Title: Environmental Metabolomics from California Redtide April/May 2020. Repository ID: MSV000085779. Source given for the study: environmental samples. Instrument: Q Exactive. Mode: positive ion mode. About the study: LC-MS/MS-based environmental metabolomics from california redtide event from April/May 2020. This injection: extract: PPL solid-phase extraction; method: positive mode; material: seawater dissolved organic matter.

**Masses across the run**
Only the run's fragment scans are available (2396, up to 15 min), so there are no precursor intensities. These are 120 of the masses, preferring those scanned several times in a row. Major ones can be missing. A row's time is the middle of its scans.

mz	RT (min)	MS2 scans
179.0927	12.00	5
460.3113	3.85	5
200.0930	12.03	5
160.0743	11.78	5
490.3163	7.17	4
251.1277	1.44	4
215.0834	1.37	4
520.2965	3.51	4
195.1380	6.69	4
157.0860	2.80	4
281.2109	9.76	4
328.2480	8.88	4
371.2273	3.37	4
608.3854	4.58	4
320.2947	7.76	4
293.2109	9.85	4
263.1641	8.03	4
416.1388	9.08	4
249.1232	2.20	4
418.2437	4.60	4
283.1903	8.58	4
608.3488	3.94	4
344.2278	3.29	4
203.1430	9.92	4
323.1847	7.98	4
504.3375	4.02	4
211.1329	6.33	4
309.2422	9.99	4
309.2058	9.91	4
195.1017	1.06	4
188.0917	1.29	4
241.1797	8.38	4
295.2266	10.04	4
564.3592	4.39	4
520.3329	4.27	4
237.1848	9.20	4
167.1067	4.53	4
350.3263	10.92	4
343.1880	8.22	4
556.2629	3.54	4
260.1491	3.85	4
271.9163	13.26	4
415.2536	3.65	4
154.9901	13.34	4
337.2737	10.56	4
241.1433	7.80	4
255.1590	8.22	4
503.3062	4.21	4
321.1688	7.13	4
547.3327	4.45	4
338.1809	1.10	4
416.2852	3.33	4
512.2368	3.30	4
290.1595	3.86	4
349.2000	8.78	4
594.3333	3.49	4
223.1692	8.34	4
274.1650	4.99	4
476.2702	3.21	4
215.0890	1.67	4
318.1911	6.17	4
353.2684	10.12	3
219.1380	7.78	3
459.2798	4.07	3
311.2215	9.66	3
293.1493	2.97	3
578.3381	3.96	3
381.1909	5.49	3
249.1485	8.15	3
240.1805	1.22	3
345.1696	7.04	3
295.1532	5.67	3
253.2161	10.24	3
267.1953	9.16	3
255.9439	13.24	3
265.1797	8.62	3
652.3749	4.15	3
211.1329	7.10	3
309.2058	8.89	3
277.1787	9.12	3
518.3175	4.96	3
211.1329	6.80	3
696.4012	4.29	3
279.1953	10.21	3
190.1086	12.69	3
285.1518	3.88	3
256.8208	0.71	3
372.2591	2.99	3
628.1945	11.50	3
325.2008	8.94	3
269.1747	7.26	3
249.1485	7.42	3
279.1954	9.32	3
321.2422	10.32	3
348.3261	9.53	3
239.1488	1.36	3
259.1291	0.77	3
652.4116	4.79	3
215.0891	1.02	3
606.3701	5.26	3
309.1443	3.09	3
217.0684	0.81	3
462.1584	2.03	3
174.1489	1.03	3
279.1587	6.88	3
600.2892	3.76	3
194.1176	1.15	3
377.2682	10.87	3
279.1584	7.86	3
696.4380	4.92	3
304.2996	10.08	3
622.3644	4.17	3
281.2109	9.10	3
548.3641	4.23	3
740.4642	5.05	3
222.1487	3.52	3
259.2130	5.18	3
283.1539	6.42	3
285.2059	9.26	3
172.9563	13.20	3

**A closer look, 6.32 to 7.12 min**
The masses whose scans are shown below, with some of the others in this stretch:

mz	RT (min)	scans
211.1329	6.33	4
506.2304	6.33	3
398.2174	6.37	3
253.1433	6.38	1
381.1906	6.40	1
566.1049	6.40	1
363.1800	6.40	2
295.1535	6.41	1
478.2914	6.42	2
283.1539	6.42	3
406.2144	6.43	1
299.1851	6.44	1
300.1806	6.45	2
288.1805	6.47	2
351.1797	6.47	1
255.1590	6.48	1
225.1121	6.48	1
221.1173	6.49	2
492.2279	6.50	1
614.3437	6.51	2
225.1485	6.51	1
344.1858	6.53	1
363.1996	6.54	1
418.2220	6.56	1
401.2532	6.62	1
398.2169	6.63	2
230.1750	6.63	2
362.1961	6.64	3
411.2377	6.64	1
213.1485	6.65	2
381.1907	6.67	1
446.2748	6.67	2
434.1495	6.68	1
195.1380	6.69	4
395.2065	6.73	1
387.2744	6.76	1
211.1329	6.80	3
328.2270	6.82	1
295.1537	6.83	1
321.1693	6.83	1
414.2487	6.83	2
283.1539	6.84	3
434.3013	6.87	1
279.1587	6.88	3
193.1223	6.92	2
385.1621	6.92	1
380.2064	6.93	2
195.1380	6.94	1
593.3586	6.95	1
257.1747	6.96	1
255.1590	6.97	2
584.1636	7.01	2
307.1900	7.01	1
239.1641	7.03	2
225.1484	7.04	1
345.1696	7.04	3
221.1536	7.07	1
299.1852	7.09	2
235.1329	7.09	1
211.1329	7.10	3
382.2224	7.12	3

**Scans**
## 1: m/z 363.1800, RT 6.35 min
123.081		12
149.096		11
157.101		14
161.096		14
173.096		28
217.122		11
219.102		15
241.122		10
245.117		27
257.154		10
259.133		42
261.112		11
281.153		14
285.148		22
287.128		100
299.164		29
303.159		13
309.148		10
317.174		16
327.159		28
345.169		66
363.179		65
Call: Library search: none. Formula: undetermined. Mass differences fit 3 H2O to 309.148, C2H4O2 to 303.159, CH2O2 + H2O to 299.164, C6H10O4 to 217.122. By mass alone: 149.096 C10H13O+.

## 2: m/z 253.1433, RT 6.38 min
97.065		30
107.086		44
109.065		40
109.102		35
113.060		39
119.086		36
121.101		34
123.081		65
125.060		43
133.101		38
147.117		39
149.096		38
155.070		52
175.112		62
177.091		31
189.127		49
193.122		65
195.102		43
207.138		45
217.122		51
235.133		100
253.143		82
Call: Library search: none. Formula: undetermined. Mass differences fit H2O to 235.133, 2 H2O to 217.122, C2H4O2 to 193.122, CH2O2 + H2O to 189.127. By mass alone: 125.060 C7H9O2+, 119.086 C9H11+, 113.060 C6H9O2+, 109.102 C8H13+, 109.065 C7H9O+, 107.086 C8H11+, 97.065 C6H9O+.

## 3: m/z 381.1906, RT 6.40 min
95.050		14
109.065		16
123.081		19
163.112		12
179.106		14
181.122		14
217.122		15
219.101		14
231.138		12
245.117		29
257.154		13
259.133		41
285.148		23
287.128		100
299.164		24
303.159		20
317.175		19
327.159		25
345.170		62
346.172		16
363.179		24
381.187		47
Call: Likely formula C20H28O7 ([M+H]+, ion C20H29O7+).

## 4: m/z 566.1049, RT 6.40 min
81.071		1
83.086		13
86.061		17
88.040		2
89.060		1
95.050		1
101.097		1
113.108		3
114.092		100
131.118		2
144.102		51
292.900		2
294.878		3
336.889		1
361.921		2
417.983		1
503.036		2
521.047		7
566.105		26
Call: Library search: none. Formula: undetermined. By mass alone: 144.102 C7H14NO2+, 114.092 C6H12NO+, 86.061 C4H8NO+, 83.086 C6H11+.

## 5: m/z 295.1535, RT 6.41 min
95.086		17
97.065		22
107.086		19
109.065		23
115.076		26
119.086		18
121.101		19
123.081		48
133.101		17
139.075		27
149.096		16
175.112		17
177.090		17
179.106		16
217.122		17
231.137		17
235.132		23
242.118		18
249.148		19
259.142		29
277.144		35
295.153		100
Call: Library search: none. Formula: undetermined. Mass differences fit H2O to 277.144, CH2O2 + H2O to 231.137, C6H10O4 to 149.096. By mass alone: 119.086 C9H11+, 115.076 C6H11O2+, 109.065 C7H9O+, 107.086 C8H11+, 97.065 C6H9O+, 95.086 C7H11+.

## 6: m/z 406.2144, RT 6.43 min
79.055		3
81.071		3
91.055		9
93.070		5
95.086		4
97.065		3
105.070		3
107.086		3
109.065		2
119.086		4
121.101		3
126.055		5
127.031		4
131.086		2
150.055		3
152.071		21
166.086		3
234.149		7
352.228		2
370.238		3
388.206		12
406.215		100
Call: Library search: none. Formula: undetermined. Mass differences fit H2O to 388.206, HCl to 370.238. By mass alone: 150.055 C8H8NO2+, 131.086 C10H11+, 126.055 C6H8NO2+, 119.086 C9H11+, 109.065 C7H9O+, 107.086 C8H11+, 105.070 C8H9+, 97.065 C6H9O+, 95.086 C7H11+, 93.070 C7H9+, 91.055 C7H7+, 81.071 C6H9+, 79.055 C6H7+. Often a marker: 91.055 (benzyl or tropylium); isomers are possible.

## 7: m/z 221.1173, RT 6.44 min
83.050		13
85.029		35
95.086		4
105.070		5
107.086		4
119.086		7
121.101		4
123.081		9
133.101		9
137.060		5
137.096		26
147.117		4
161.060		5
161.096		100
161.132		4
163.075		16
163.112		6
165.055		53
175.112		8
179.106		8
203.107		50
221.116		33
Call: Likely formula C13H16O3 ([M+H]+, ion C13H17O3+). (p = 0.85).
Annotated peaks:
- 221.116 C13H17O3+ (precursor)
- 203.107 C13H15O2+ loss of H2O
- 179.106 C11H15O2+ loss of C2H2O
- 175.112 C12H15O+ loss of CH2O2
- 165.055 C9H9O3+ loss of C4H8
- 163.112 C11H15O+ loss of C2H2O2
- 163.075 C10H11O2+ loss of C3H6O
- 161.096 C11H13O+ loss of C2H4O2
- 161.060 C10H9O2+ loss of C3H8O
- 147.117 C11H15+ loss of C2H2O3
- 137.060 C8H9O2+ loss of C5H8O
- 119.086 C9H11+
- 105.070 C8H9+
- 85.029 C4H5O2+
- 83.050 C5H7O+

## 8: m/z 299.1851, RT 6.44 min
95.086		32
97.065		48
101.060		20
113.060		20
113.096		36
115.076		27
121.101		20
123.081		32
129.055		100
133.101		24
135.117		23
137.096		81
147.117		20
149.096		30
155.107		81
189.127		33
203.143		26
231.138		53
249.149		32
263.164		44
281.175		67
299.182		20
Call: Composition C16H27O5+; not identified further. (p = 1.00).
Annotated peaks:
- 263.164 C16H23O3+ loss of 2 H2O
- 249.149 C15H21O3+
- 231.138 C15H19O2+
- 203.143 C14H19O+
- 189.127 C13H17O+
- 155.107 C9H15O2+
- 149.096 C10H13O+
- 147.117 C11H15+
- 135.117 C10H15+
- 129.055 C6H9O3+
- 115.076 C6H11O2+
- 113.096 C7H13O+
- 113.060 C6H9O2+
- 101.060 C5H9O2+
- 97.065 C6H9O+
- 95.086 C7H11+

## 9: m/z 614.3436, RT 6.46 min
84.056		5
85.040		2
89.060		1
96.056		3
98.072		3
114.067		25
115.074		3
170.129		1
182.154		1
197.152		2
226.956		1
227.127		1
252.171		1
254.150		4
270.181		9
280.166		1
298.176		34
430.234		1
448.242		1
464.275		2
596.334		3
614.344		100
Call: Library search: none. Formula: undetermined. By mass alone: 114.067 C4H8N3O+, 98.072 C4H8N3+, 96.056 C4H6N3+, 84.056 C3H6N3+.

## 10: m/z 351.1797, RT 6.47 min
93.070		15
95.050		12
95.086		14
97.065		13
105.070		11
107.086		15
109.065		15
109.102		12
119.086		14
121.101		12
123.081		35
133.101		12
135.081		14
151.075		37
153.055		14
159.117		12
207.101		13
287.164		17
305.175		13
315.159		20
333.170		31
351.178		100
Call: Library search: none. Formula: undetermined. Mass differences fit H2O to 333.170, 2 H2O to 315.159, CH2O2 to 305.175, CH2O2 + H2O to 287.164. By mass alone: 119.086 C9H11+, 109.102 C8H13+, 109.065 C7H9O+, 107.086 C8H11+, 105.070 C8H9+, 97.065 C6H9O+, 95.086 C7H11+, 95.050 C6H7O+, 93.070 C7H9+.

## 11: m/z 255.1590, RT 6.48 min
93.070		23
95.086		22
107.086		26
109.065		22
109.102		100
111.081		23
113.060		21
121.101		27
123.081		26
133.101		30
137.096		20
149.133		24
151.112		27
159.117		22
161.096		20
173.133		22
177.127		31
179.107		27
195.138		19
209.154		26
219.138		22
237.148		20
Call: Likely formula C14H22O4 ([M+H]+, ion C14H23O4+). (p = 0.86).
Annotated peaks:
- 219.138 C14H19O2+ loss of 2 H2O
- 209.154 C13H21O2+ loss of CH2O2
- 195.138 C12H19O2+ loss of C2H4O2
- 179.107 C11H15O2+ loss of C3H8O2
- 177.127 C12H17O+ loss of C2H6O3
- 173.133 C13H17+
- 161.096 C11H13O+
- 159.117 C12H15+
- 151.112 C10H15O+
- 149.133 C11H17+
- 113.060 C6H9O2+
- 111.081 C7H11O+
- 109.102 C8H13+
- 109.065 C7H9O+
- 107.086 C8H11+
- 95.086 C7H11+
- 93.070 C7H9+
Ranked candidates for C14H22O4 [M+H]+:
- CC1CCC2C(C)OC3OC4(C)CCC1C32OO4 11%
- something else 89%

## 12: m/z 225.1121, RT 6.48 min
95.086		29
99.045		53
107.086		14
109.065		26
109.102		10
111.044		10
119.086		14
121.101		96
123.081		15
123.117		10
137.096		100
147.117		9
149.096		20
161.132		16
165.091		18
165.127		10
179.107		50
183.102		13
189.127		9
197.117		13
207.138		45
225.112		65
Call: Likely formula C12H16O4 ([M+H]+, ion C12H17O4+). (p = 0.87).
Annotated peaks:
- 225.112 C12H17O4+ (precursor)
- 197.117 C11H17O3+ loss of CO
- 183.102 C10H15O3+ loss of C2H2O
- 179.107 C11H15O2+ loss of CH2O2
- 165.091 C10H13O2+ loss of C2H4O2
- 149.096 C10H13O+ loss of C2H4O3
- 147.117 C11H15+ loss of CH2O4
- 123.117 C9H15+
- 119.086 C9H11+
- 111.044 C6H7O2+
- 109.102 C8H13+
- 109.065 C7H9O+
- 107.086 C8H11+
- 99.045 C5H7O2+
- 95.086 C7H11+

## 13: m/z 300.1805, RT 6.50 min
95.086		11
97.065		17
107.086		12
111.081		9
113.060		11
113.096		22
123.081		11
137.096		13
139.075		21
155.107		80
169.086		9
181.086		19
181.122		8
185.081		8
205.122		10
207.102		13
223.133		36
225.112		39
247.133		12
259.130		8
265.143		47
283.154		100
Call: Likely formula C15H22O5 ([M+NH4]+, ion C15H26NO5+). (p = 0.98).
Annotated peaks:
- 247.133 C15H19O3+ loss of 2 H2O + NH3
- 225.112 C12H17O4+ loss of C3H9NO
- 223.133 C13H19O3+ loss of C2H7NO2
- 207.102 C12H15O3+
- 205.122 C13H17O2+
- 185.081 C9H13O4+
- 181.122 C11H17O2+
- 181.086 C10H13O3+
- 169.086 C9H13O3+
- 155.107 C9H15O2+
- 139.075 C8H11O2+
- 113.096 C7H13O+
- 113.060 C6H9O2+
- 111.081 C7H11O+
- 107.086 C8H11+
- 97.065 C6H9O+
- 95.086 C7H11+

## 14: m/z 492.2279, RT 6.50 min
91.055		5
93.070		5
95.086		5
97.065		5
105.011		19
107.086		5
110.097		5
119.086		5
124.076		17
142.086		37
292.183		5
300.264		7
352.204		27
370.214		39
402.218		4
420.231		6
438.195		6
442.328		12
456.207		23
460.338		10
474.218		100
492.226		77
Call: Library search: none. Formula: undetermined. By mass alone: 142.086 C7H12NO2+, 124.076 C7H10NO+, 119.086 C9H11+, 107.086 C8H11+, 95.086 C7H11+, 93.070 C7H9+, 91.055 C7H7+.

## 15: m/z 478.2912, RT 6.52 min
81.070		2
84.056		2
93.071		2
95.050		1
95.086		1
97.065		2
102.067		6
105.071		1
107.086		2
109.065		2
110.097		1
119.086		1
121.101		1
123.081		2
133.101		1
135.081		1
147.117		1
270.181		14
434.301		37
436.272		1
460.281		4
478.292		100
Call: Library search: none. Formula candidates: C21H46NNaO7P+, score 0.12. Mass differences fit H2O to 460.281. By mass alone: 102.067 C3H8N3O+, 97.065 C6H9O+.

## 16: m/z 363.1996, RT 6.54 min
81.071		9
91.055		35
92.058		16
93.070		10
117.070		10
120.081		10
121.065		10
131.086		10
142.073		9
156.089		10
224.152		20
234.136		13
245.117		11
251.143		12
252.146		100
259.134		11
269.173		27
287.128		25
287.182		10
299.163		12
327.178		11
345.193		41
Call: Composition C20H28NO5+; not identified further. What was isolated is the M+1 isotope of that ion.

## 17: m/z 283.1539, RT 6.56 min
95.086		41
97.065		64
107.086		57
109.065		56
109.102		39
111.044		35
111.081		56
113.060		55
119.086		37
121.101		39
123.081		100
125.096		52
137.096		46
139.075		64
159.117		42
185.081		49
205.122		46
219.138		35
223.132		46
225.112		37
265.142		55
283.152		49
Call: Comes out with scan 13, and the two masses fit one molecule, C15H22O5, as [M+NH4]+ there and [M+H]+ here. The ion is then C15H23O5+.
Annotated peaks:
- 283.152 C15H23O5+ (precursor)
- 219.138 C14H19O2+ loss of CH2O2 + H2O
- 205.122 C13H17O2+ loss of C2H6O3
- 185.081 C9H13O4+ loss of C6H10O
- 159.117 C12H15+
- 139.075 C8H11O2+
- 125.096 C8H13O+
- 119.086 C9H11+
- 113.060 C6H9O2+
- 111.081 C7H11O+
- 111.044 C6H7O2+
- 109.102 C8H13+
- 109.065 C7H9O+
- 107.086 C8H11+
- 97.065 C6H9O+
- 95.086 C7H11+

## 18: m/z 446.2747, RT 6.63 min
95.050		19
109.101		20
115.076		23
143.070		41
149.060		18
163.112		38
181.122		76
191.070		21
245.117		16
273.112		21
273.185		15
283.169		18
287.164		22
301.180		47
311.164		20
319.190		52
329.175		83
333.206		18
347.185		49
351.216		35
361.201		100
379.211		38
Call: Likely formula C22H36O8 ([M+NH4]+, ion C22H40NO8+).

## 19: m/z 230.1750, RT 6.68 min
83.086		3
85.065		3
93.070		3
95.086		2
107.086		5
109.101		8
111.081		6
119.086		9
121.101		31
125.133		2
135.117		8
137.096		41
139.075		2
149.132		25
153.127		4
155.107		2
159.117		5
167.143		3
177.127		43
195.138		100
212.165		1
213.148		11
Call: Likely formula C12H20O3 ([M+NH4]+, ion C12H24NO3+). (p = 0.97).
Annotated peaks:
- 195.138 C12H19O2+ loss of H2O + NH3
- 177.127 C12H17O+ loss of 2 H2O + NH3
- 159.117 C12H15+
- 149.132 C11H17+
- 135.117 C10H15+
- 119.086 C9H11+
- 111.081 C7H11O+
- 109.101 C8H13+
- 107.086 C8H11+

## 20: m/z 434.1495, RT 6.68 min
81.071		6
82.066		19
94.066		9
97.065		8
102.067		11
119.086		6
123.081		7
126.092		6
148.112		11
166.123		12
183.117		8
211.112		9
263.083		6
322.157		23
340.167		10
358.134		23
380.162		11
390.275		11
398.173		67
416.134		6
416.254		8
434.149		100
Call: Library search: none. Formula: undetermined. By mass alone: 126.092 C7H12NO+, 119.086 C9H11+, 102.067 C3H8N3O+, 97.065 C6H9O+, 94.066 C6H8N+, 82.066 C5H8N+, 81.071 C6H9+.

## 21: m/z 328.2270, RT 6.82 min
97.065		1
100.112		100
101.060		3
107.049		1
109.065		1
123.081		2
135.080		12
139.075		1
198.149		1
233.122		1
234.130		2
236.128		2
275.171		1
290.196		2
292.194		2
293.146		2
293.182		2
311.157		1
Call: Ion formula probably C21H30NO2+. (p = 0.90).
Annotated peaks:
- 100.112 C6H14N+
Ranked candidates for C21H29NO2 [M+H]+:
- COc1ccccc1CCc1ccccc1OCCCCN(C)C 11%
- 4-[2-[4-[2-(diethylamino)ethoxy]phenyl]propyl]phenol, CCN(CC)CCOc1ccc(C(C)Cc2ccc(O)cc2)cc1 10%
- 4-[1-[4-[2-(diethylamino)ethoxy]phenyl]propan-2-yl]phenol, CCN(CC)CCOc1ccc(CC(C)c2ccc(O)cc2)cc1 5%
- something else 74%

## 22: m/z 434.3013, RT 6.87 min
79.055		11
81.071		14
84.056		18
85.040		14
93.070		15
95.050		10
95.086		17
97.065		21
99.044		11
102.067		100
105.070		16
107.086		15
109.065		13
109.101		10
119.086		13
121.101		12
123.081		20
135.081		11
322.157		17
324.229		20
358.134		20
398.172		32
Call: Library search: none. Formula: undetermined. By mass alone: 119.086 C9H11+, 109.101 C8H13+, 109.065 C7H9O+, 107.086 C8H11+, 105.070 C8H9+, 102.067 C3H8N3O+, 99.044 C5H7O2+, 97.065 C6H9O+, 95.086 C7H11+, 95.050 C6H7O+, 93.070 C7H9+, 85.040 C3H5N2O+, 84.056 C3H6N3+, 81.071 C6H9+, 79.055 C6H7+.

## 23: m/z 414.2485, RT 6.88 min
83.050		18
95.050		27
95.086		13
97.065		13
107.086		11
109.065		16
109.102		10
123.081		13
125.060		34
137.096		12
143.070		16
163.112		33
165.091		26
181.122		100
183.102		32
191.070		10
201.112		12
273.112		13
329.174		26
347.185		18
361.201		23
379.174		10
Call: Likely formula C21H32O7 ([M+NH4]+, ion C21H36NO7+). (p = 0.93).
Annotated peaks:
- 191.070 C11H11O3+
- 183.102 C10H15O3+
- 181.122 C11H17O2+
- 165.091 C10H13O2+
- 163.112 C11H15O+
- 143.070 C7H11O3+
- 125.060 C7H9O2+
- 109.102 C8H13+
- 109.065 C7H9O+
- 107.086 C8H11+
- 97.065 C6H9O+
- 95.086 C7H11+
- 95.050 C6H7O+
- 83.050 C5H7O+

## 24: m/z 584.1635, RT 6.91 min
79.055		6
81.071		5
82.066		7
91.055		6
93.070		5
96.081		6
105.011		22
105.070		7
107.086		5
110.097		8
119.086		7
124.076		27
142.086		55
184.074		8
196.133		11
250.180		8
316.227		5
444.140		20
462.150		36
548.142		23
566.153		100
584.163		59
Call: Formula C27H24ClF2N7O4 ([M+H]+), rings plus double bonds: 18. No structure assigned.
Annotated peaks:
- 584.163 C27H25ClF2N7O4+ (precursor)
- 566.153 C27H23ClF2N7O3+ loss of H2O
- 548.142 C27H21ClF2N7O2+ loss of 2 H2O
- 142.086 C7H12NO2+
- 124.076 C7H10NO+
- 119.086 C9H11+
- 110.097 C7H12N+
- 107.086 C8H11+
- 105.070 C8H9+
- 96.081 C6H10N+
- 82.066 C5H8N+
- 81.071 C6H9+

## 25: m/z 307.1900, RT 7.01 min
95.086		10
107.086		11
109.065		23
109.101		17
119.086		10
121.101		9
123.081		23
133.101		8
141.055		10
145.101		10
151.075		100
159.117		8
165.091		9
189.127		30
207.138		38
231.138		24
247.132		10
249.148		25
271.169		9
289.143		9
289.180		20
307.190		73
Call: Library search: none. Formula: undetermined. Mass differences fit H2O to 289.180. By mass alone: 119.086 C9H11+, 109.101 C8H13+, 109.065 C7H9O+, 107.086 C8H11+, 95.086 C7H11+.

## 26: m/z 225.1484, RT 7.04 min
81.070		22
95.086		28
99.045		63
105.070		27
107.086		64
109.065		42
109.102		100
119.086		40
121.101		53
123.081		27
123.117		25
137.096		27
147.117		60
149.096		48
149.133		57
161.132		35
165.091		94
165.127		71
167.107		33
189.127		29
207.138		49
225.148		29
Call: Likely formula C13H20O3 ([M+H]+, ion C13H21O3+). (p = 0.78).
Annotated peaks:
- 225.148 C13H21O3+ (precursor)
- 207.138 C13H19O2+ loss of H2O
- 189.127 C13H17O+ loss of 2 H2O
- 167.107 C10H15O2+ loss of C3H6O
- 165.127 C11H17O+ loss of C2H4O2
- 165.091 C10H13O2+ loss of C3H8O
- 161.132 C12H17+ loss of CH2O2 + H2O
- 149.133 C11H17+ loss of C2H4O3
- 149.096 C10H13O+ loss of C3H8O2
- 147.117 C11H15+ loss of C2H6O3
- 123.117 C9H15+
- 119.086 C9H11+
- 109.102 C8H13+
- 109.065 C7H9O+
- 107.086 C8H11+
- 105.070 C8H9+
- 99.045 C5H7O2+
- 95.086 C7H11+
- 81.070 C6H9+

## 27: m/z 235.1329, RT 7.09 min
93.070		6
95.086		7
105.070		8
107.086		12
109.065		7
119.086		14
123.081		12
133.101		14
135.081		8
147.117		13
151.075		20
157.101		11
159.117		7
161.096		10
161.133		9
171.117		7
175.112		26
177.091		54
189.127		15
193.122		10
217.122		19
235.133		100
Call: Likely formula C14H18O3 ([M+H]+, ion C14H19O3+). (p = 0.75).
Annotated peaks:
- 235.133 C14H19O3+ (precursor)
- 217.122 C14H17O2+ loss of H2O
- 193.122 C12H17O2+ loss of C2H2O
- 189.127 C13H17O+ loss of CH2O2
- 177.091 C11H13O2+ loss of C3H6O
- 175.112 C12H15O+ loss of C2H4O2
- 171.117 C13H15+ loss of CH2O2 + H2O
- 161.133 C12H17+ loss of C2H2O3
- 161.096 C11H13O+ loss of C3H6O2
- 159.117 C12H15+ loss of C2H4O3
- 157.101 C12H13+ loss of C2H6O3
- 151.075 C9H11O2+ loss of C5H8O
- 147.117 C11H15+ loss of C3H4O3
- 119.086 C9H11+
- 109.065 C7H9O+
- 107.086 C8H11+
- 105.070 C8H9+
- 95.086 C7H11+
- 93.070 C7H9+

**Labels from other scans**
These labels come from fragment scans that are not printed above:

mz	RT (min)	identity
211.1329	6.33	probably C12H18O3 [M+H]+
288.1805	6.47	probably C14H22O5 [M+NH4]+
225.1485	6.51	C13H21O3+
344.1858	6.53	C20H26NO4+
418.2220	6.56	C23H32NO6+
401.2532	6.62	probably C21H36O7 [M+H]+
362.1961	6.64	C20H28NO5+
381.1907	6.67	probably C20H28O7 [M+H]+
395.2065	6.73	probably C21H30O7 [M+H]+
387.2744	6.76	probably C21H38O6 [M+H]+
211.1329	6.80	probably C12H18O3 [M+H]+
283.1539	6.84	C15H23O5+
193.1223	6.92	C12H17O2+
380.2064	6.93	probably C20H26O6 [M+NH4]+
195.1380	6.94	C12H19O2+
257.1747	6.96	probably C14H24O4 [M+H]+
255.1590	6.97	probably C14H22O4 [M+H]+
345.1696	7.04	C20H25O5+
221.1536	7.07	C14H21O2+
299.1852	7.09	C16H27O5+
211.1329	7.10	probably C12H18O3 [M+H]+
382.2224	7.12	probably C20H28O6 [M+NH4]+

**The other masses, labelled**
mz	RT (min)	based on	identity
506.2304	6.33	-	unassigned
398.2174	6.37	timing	probably [M+NH4]+ of the molecule that gives 381.1906 (C20H28O7)
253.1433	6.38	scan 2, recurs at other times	unassigned (perhaps background, or a peak's tail)
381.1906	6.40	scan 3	probably C20H28O7 [M+H]+
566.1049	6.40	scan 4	unassigned
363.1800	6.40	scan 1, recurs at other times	unassigned (perhaps background, or a peak's tail)
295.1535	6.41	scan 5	unassigned
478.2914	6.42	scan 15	unassigned
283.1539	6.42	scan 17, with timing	probably [M+H]+ of the molecule that gives 300.1806 (C15H22O5)
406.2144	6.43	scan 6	unassigned
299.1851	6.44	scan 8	C16H27O5+
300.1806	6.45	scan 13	probably C15H22O5 [M+NH4]+
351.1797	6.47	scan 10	unassigned
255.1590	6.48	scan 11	probably C14H22O4 [M+H]+
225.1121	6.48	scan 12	probably C12H16O4 [M+H]+
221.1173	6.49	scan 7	probably C13H16O3 [M+H]+
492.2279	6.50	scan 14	unassigned
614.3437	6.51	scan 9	unassigned
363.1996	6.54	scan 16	perhaps an isotope peak of C20H28NO5+
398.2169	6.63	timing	probably [M+NH4]+ of the molecule that gives 381.1907 (C20H28O7)
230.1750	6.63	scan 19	probably C12H20O3 [M+NH4]+
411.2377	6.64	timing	probably [M+H-H2O]+ of the molecule that gives 446.2748 (C22H36O8)
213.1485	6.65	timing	probably [M+H]+ of the molecule that gives 230.1750 (C12H20O3)
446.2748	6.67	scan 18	probably C22H36O8 [M+NH4]+
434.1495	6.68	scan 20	unassigned
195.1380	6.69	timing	probably [M+H-H2O]+ of the molecule that gives 230.1750 (C12H20O3)
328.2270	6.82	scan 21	tentatively C21H30NO2+
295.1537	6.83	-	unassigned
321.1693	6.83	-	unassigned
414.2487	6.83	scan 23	probably C21H32O7 [M+NH4]+
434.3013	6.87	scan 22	unassigned
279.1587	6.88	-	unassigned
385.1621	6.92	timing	probably [M+Na]+ of the molecule that gives 380.2064 (C20H26O6)
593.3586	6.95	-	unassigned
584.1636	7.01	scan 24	probably C27H24ClF2N7O4 [M+H]+
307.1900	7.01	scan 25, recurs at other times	unassigned (perhaps background, or a peak's tail)
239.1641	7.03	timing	probably [M+H-H2O]+ of the molecule that gives 257.1747 (C14H24O4)
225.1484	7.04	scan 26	probably C13H20O3 [M+H]+
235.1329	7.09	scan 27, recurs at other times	probably C14H18O3 [M+H]+ (perhaps background, or a peak's tail)

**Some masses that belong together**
- At 6.40 min, 2 masses probably come from one molecule, C20H28O7: 381.1906 [M+H]+ and 398.2174 [M+NH4]+.
- At 6.45 min, 2 masses probably come from one molecule, C15H22O5: 300.1806 [M+NH4]+ and 283.1539 [M+H]+.
- At 6.63 min, 3 masses probably come from one molecule, C12H20O3: 230.1750 [M+NH4]+, 213.1485 [M+H]+ and 195.1380 [M+H-H2O]+.
- At 6.67 min, 2 masses probably come from one molecule, C20H28O7: 381.1907 [M+H]+ and 398.2169 [M+NH4]+.
- At 6.67 min, 2 masses probably come from one molecule, C22H36O8: 446.2748 [M+NH4]+ and 411.2377 [M+H-H2O]+.
- At 6.93 min, 2 masses probably come from one molecule, C20H26O6: 380.2064 [M+NH4]+ and 385.1621 [M+Na]+.
- At 6.96 min, 2 masses probably come from one molecule, C14H24O4: 257.1747 [M+H]+ and 239.1641 [M+H-H2O]+.